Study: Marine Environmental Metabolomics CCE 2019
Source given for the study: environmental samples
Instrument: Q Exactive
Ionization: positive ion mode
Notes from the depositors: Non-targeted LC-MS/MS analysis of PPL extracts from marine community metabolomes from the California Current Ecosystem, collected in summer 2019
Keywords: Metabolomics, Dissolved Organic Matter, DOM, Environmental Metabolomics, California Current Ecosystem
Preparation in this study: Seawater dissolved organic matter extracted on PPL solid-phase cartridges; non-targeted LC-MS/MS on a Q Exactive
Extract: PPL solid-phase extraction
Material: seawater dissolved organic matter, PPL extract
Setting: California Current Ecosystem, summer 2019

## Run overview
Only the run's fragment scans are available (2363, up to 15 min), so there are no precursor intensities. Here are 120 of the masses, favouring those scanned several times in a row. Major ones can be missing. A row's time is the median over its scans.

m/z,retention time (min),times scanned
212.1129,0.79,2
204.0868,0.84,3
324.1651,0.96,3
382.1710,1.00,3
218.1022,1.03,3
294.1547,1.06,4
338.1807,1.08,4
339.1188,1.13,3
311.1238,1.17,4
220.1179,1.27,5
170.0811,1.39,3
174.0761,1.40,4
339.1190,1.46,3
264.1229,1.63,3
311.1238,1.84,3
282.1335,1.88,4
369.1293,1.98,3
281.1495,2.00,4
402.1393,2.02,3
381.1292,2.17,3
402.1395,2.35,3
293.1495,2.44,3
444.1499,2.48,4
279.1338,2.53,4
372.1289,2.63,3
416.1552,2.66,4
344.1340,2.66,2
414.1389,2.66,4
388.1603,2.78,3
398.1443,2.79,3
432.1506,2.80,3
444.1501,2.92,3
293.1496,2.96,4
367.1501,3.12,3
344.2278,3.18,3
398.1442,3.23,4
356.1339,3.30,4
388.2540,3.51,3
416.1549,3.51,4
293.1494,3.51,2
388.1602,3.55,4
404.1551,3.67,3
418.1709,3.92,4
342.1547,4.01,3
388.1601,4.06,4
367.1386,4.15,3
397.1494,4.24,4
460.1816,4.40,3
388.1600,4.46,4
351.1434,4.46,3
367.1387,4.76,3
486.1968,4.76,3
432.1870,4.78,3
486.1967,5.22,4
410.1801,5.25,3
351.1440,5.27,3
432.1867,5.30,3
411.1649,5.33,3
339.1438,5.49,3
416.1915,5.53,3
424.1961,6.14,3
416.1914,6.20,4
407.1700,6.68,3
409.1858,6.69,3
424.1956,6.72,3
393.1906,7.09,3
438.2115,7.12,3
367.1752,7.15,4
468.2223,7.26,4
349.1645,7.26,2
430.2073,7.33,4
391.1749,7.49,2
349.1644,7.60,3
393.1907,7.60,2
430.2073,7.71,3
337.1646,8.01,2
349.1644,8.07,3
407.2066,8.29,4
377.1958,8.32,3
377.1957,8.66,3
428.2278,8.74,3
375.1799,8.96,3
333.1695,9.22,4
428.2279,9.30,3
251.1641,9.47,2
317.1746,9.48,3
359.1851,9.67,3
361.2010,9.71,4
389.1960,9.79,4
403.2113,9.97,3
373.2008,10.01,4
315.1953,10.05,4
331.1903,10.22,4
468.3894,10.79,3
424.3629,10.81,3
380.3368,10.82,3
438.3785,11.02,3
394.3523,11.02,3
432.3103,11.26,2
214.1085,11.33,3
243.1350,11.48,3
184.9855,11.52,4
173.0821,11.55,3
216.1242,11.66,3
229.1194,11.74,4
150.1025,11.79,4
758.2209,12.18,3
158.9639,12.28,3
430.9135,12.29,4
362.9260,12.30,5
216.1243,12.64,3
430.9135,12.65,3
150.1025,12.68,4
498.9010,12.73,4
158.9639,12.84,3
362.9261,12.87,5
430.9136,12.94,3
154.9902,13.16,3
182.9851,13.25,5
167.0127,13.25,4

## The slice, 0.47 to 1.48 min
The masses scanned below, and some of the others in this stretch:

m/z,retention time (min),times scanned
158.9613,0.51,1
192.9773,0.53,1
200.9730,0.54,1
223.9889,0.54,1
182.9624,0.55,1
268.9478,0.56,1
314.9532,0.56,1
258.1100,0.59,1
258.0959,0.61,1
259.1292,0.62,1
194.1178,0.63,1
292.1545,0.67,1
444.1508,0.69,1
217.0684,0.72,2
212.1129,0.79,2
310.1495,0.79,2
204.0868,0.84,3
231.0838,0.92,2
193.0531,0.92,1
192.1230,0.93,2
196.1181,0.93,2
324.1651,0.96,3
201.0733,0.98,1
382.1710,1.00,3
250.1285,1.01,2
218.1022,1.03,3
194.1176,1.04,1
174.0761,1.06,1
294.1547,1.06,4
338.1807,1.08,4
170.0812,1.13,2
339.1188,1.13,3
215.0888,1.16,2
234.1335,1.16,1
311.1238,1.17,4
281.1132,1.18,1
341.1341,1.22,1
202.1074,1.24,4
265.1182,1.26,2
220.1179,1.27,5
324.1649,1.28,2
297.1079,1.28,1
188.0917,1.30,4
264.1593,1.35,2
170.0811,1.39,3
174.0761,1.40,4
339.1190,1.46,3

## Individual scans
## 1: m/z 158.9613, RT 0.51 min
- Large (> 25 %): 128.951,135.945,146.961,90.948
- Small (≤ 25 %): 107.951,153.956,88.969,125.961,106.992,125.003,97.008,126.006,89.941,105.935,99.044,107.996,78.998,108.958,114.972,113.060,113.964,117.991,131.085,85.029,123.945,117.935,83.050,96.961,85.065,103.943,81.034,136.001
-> Reads as inorganic or metal-containing ion. (p = 0.80)

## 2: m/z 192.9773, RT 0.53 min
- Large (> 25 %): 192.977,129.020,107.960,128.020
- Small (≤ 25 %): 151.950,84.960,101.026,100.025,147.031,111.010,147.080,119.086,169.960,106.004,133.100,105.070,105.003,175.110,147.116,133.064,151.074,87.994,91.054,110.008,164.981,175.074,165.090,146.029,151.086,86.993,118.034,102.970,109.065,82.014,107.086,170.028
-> Likely calcium adduct ion: CaC3H4N3O3Na+. A better scan would help confirm this. (p = 0.74)

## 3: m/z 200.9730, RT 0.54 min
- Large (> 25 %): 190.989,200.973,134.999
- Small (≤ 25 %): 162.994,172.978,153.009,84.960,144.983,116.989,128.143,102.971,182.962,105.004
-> Likely calcium adduct ion: CaC8H3NO3+. (p = 0.93)

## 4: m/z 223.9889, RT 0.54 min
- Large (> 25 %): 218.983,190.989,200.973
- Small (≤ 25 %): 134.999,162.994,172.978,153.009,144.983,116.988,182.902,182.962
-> Reads as metal adduct ion. (p = 0.58)

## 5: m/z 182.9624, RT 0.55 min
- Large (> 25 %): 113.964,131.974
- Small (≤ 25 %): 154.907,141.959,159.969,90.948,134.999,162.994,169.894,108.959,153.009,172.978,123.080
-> Reads as inorganic or metal-containing ion. (p = 0.80)

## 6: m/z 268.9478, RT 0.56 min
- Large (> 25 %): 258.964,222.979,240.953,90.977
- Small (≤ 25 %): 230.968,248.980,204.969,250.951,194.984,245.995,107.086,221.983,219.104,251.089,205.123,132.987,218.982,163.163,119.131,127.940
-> Reads as inorganic or metal-containing ion. (p = 0.80)

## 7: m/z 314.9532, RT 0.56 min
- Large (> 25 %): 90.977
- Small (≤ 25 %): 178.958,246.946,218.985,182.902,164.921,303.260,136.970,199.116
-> Reads as inorganic or metal-containing ion. (p = 0.80)

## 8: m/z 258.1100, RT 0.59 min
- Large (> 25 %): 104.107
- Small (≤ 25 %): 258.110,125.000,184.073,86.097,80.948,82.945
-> Formula candidates: C8H21NO6P+, score 0.69; C10H21KNO4+, score 0.09. Assuming C8H21NO6P+: fragments: 184.073 C5H15NO4P+, 125.000 C2H6O4P+, 104.107 C5H14NO+, 86.097 C5H12N+. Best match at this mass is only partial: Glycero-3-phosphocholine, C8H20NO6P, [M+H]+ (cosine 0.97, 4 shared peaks).

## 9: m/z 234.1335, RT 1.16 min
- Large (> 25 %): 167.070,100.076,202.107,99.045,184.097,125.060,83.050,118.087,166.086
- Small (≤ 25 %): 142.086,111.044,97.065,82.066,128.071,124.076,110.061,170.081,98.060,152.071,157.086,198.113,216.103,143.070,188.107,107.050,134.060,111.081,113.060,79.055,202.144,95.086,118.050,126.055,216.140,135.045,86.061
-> C10H20NO5+; most likely C10H19NO5 as [M+H]+. No structure assigned. (p = 0.94).
Fragment ions: 79.055 C6H7+ | 82.066 C5H8N+ | 83.050 C5H7O+ | 86.061 C4H8NO+ | 95.086 C7H11+ | 97.065 C6H9O+ | 98.060 C5H8NO+ | 99.045 C5H7O2+ | 100.076 C5H10NO+ | 107.050 C7H7O+ | 110.061 C6H8NO+ | 111.044 C6H7O2+ | 111.081 C7H11O+ | 113.060 C6H9O2+ | 118.050 C4H8NO3+ | 118.087 C5H12NO2+ | 124.076 C7H10NO+ | 125.060 C7H9O2+ | 126.055 C6H8NO2+ | 128.071 C6H10NO2+ | 134.060 C8H8NO+ | 135.045 C8H7O2+ | 142.086 C7H12NO2+ | 143.070 C7H11O3+ | 152.071 C8H10NO2+ | 166.086 C9H12NO2+ | 167.070 C9H11O3+ | 170.081 C8H12NO3+ | 184.097 C9H14NO3+ | 198.113 C10H16NO3+ | 202.107 C9H16NO4+

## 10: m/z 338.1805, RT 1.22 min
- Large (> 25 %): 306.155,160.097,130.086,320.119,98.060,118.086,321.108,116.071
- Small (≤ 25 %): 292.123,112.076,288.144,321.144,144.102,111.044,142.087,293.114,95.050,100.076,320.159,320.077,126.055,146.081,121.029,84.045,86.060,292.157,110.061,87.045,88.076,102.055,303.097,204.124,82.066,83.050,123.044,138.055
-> C14H28NO8+; most likely C14H27NO8 as [M+H]+. No structure assigned. (p = 0.94). Likely class: Organooxygen compounds.
Fragment ions: 82.066 C5H8N+ | 83.050 C5H7O+ | 84.045 C4H6NO+ | 86.060 C4H8NO+ | 87.045 C4H7O2+ | 88.076 C4H10NO+ | 95.050 C6H7O+ | 98.060 C5H8NO+ | 100.076 C5H10NO+ | 102.055 C4H8NO2+ | 110.061 C6H8NO+ | 111.044 C6H7O2+ | 112.076 C6H10NO+ | 116.071 C5H10NO2+ | 118.086 C5H12NO2+ | 121.029 C7H5O2+ | 123.044 C7H7O2+ | 126.055 C6H8NO2+ | 130.086 C6H12NO2+ | 138.055 C7H8NO2+ | 142.087 C7H12NO2+ | 144.102 C7H14NO2+ | 146.081 C6H12NO3+ | 160.097 C7H14NO3+ | 204.124 C9H18NO4+ | 288.144 C13H22NO6+ | 306.155 C13H24NO7+

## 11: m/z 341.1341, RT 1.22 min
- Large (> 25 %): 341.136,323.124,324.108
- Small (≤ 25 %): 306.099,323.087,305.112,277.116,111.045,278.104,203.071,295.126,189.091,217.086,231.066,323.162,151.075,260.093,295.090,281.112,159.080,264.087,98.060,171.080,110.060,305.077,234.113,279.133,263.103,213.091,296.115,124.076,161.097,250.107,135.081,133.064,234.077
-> C15H21N2O7+; most likely C15H20N2O7 as [M+H]+. No structure assigned. (p = 0.85).
Fragment ions: 98.060 C5H8NO+ | 110.060 C6H8NO+ | 111.045 C6H7O2+ | 124.076 C7H10NO+ | 133.064 C9H9O+ | 135.081 C9H11O+ | 151.075 C9H11O2+ | 159.080 C11H11O+ | 161.097 C11H13O+ | 171.080 C12H11O+ | 189.091 C12H13O2+ | 203.071 C12H11O3+ | 213.091 C14H13O2+ | 217.086 C13H13O3+ | 231.066 C13H11O4+ | 234.077 C12H12NO4+ | 234.113 C13H16NO3+ | 250.107 C13H16NO4+ | 260.093 C14H14NO4+ | 263.103 C13H15N2O4+ | 264.087 C13H14NO5+ | 278.104 C14H16NO5+ | 296.115 C14H18NO6+ | 306.099 C15H16NO6+ | 323.124 C15H19N2O6+ | 324.108 C15H18NO7+ | 341.136 precursor

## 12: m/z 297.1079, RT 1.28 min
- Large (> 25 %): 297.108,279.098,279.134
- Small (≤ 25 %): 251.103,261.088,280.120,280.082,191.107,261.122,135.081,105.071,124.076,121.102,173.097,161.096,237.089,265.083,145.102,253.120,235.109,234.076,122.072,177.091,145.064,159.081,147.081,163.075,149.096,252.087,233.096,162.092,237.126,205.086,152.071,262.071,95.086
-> Composition C13H17N2O6+; not identified further. (p = 0.99).
Fragment ions: 95.086 C7H11+ | 105.071 C8H9+ | 121.102 C9H13+ | 124.076 C7H10NO+ | 135.081 C9H11O+ | 145.064 C10H9O+ | 145.102 C11H13+ | 147.081 C10H11O+ | 149.096 C10H13O+ | 152.071 C8H10NO2+ | 159.081 C11H11O+ | 161.096 C11H13O+ | 162.092 C10H12NO+ | 163.075 C10H11O2+ | 177.091 C11H13O2+ | 191.107 C12H15O2+ | 205.086 C12H13O3+ | 234.076 C12H12NO4+ | 235.109 C12H15N2O3+ | 237.089 C11H13N2O4+ | 251.103 C12H15N2O4+ | 252.087 C12H14NO5+ | 253.120 C12H17N2O4+ | 261.088 C13H13N2O4+ | 262.071 C13H12NO5+ | 265.083 C12H13N2O5+ | 279.098 C13H15N2O5+ | 280.082 C13H14NO6+ | 297.108 precursor

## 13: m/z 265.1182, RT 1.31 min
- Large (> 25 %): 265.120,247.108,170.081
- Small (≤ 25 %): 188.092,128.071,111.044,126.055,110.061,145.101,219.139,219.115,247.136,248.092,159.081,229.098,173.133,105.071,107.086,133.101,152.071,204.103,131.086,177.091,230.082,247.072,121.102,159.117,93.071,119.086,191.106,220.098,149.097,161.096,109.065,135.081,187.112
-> Composition C13H17N2O4+; not identified further. (p = 1.00).
Fragment ions: 93.071 C7H9+ | 105.071 C8H9+ | 107.086 C8H11+ | 109.065 C7H9O+ | 110.061 C6H8NO+ | 111.044 C6H7O2+ | 119.086 C9H11+ | 121.102 C9H13+ | 126.055 C6H8NO2+ | 128.071 C6H10NO2+ | 131.086 C10H11+ | 133.101 C10H13+ | 135.081 C9H11O+ | 145.101 C11H13+ | 149.097 C10H13O+ | 152.071 C8H10NO2+ | 159.081 C11H11O+ | 159.117 C12H15+ | 161.096 C11H13O+ | 170.081 C8H12NO3+ | 177.091 C11H13O2+ | 188.092 C8H14NO4+ | 204.103 C12H14NO2+ | 220.098 C12H14NO3+ | 229.098 C13H13N2O2+ | 230.082 C13H12NO3+ | 247.108 C13H15N2O3+ | 248.092 C13H14NO4+ | 265.120 precursor

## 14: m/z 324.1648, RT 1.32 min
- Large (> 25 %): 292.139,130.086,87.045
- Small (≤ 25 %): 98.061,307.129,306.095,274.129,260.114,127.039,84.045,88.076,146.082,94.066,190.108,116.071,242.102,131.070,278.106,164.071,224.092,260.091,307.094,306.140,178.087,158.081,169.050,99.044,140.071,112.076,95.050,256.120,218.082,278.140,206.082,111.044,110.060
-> C13H26NO8+; most likely C13H25NO8 as [M+H]+. No structure assigned. (p = 0.96). Likely class: Organooxygen compounds.
Fragment ions: 84.045 C4H6NO+ | 87.045 C4H7O2+ | 88.076 C4H10NO+ | 94.066 C6H8N+ | 95.050 C6H7O+ | 98.061 C5H8NO+ | 99.044 C5H7O2+ | 110.060 C6H8NO+ | 111.044 C6H7O2+ | 112.076 C6H10NO+ | 116.071 C5H10NO2+ | 127.039 C6H7O3+ | 130.086 C6H12NO2+ | 131.070 C6H11O3+ | 140.071 C7H10NO2+ | 146.082 C6H12NO3+ | 158.081 C7H12NO3+ | 164.071 C9H10NO2+ | 169.050 C8H9O4+ | 178.087 C10H12NO2+ | 190.108 C8H16NO4+ | 206.082 C11H12NO3+ | 224.092 C11H14NO4+ | 242.102 C11H16NO5+ | 256.120 C12H18NO5+ | 260.114 C11H18NO6+ | 274.129 C12H20NO6+ | 292.139 C12H22NO7+

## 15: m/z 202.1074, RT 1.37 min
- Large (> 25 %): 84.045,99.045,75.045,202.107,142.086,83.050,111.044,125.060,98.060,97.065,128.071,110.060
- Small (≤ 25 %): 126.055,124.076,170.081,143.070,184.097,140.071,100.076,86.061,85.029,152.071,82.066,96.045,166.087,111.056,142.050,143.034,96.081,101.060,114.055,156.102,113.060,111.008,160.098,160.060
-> Composition C9H16NO4+; not identified further. (p = 1.00).
Fragment ions: 75.045 C3H7O2+ | 82.066 C5H8N+ | 83.050 C5H7O+ | 84.045 C4H6NO+ | 85.029 C4H5O2+ | 86.061 C4H8NO+ | 96.045 C5H6NO+ | 96.081 C6H10N+ | 97.065 C6H9O+ | 98.060 C5H8NO+ | 99.045 C5H7O2+ | 100.076 C5H10NO+ | 101.060 C5H9O2+ | 110.060 C6H8NO+ | 111.008 C5H3O3+ | 111.044 C6H7O2+ | 113.060 C6H9O2+ | 114.055 C5H8NO2+ | 124.076 C7H10NO+ | 125.060 C7H9O2+ | 126.055 C6H8NO2+ | 128.071 C6H10NO2+ | 140.071 C7H10NO2+ | 142.050 C6H8NO3+ | 142.086 C7H12NO2+ | 143.034 C6H7O4+ | 143.070 C7H11O3+ | 152.071 C8H10NO2+ | 156.102 C8H14NO2+ | 160.098 C7H14NO3+ | 166.087 C9H12NO2+ | 170.081 C8H12NO3+ | 184.097 C9H14NO3+ | 202.107 precursor

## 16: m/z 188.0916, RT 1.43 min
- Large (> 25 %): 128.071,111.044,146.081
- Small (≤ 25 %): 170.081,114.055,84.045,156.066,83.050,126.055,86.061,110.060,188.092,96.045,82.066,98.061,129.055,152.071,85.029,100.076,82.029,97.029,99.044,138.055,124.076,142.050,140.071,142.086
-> Composition C8H14NO4+; not identified further. Possibly formed in the source. (p = 1.00).
Fragment ions: 82.066 C5H8N+ | 83.050 C5H7O+ | 84.045 C4H6NO+ | 86.061 C4H8NO+ | 96.045 C5H6NO+ | 98.061 C5H8NO+ | 110.060 C6H8NO+ | 111.044 C6H7O2+ | 114.055 C5H8NO2+ | 126.055 C6H8NO2+ | 128.071 C6H10NO2+ | 129.055 C6H9O3+ | 146.081 C6H12NO3+ | 152.071 C8H10NO2+ | 156.066 C7H10NO3+ | 170.081 C8H12NO3+ | 188.092 precursor

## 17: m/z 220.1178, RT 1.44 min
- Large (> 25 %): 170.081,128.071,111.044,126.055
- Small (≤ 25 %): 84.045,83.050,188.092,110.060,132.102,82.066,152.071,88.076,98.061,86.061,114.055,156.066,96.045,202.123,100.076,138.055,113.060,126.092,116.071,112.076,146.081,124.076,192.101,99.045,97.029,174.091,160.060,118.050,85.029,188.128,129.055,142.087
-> Composition C9H18NO5+; not identified further. (p = 1.00).
Fragment ions: 82.066 C5H8N+ | 83.050 C5H7O+ | 84.045 C4H6NO+ | 86.061 C4H8NO+ | 88.076 C4H10NO+ | 98.061 C5H8NO+ | 110.060 C6H8NO+ | 111.044 C6H7O2+ | 114.055 C5H8NO2+ | 126.055 C6H8NO2+ | 128.071 C6H10NO2+ | 132.102 C6H14NO2+ | 152.071 C8H10NO2+ | 170.081 C8H12NO3+ | 188.092 C8H14NO4+

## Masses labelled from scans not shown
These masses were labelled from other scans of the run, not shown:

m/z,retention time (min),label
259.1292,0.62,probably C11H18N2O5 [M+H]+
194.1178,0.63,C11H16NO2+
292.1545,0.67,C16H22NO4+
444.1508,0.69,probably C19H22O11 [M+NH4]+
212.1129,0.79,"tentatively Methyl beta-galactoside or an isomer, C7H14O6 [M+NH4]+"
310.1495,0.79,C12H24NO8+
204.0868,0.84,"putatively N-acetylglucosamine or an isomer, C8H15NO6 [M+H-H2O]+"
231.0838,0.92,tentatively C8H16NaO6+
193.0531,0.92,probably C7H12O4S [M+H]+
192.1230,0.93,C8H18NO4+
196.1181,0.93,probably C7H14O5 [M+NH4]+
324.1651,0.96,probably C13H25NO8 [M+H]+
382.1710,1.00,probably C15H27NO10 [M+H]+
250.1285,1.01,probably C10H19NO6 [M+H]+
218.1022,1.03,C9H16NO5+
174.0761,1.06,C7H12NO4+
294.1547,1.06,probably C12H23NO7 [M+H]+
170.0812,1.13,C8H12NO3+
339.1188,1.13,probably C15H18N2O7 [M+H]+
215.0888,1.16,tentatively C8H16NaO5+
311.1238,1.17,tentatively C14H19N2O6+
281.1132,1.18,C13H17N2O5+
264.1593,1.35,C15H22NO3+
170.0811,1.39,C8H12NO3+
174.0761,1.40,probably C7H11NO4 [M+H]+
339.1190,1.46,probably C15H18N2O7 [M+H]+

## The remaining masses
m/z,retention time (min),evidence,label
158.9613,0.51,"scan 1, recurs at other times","probably an inorganic or metal-containing ion (perhaps background, or a peak's tail)"
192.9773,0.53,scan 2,probably a calcium adduct ion
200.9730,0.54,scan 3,probably a calcium adduct ion
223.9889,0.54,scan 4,probably a metal adduct ion
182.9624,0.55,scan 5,probably an inorganic or metal-containing ion
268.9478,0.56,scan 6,probably an inorganic or metal-containing ion
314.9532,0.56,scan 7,probably an inorganic or metal-containing ion
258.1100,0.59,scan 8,unknown
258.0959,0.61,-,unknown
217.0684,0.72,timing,probably [M+Na]+ of the molecule that gives 212.1129 (tentatively Methyl beta-galactoside or an isomer)
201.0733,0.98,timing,probably [M+Na]+ of the molecule that gives 196.1181 (C7H14O5)
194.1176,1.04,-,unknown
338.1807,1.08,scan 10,probably C14H27NO8 [M+H]+
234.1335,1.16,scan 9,probably C10H19NO5 [M+H]+
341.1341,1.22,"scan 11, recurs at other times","probably C15H20N2O7 [M+H]+ (perhaps background, or a peak's tail)"
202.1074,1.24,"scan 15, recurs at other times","C9H16NO4+ (perhaps background, or a peak's tail)"
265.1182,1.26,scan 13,C13H17N2O4+
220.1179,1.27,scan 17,C9H18NO5+
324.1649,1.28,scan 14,probably C13H25NO8 [M+H]+
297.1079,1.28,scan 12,C13H17N2O6+
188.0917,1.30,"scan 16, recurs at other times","C8H14NO4+ (perhaps background, or a peak's tail)"

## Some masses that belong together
- At 0.79 min, 2 masses probably come from one molecule, tentatively Methyl beta-galactoside or an isomer (C7H14O6): 212.1129 [M+NH4]+ and 217.0684 [M+Na]+.
- At 0.93 min, 2 masses probably come from one molecule, C7H14O5: 196.1181 [M+NH4]+ and 201.0733 [M+Na]+.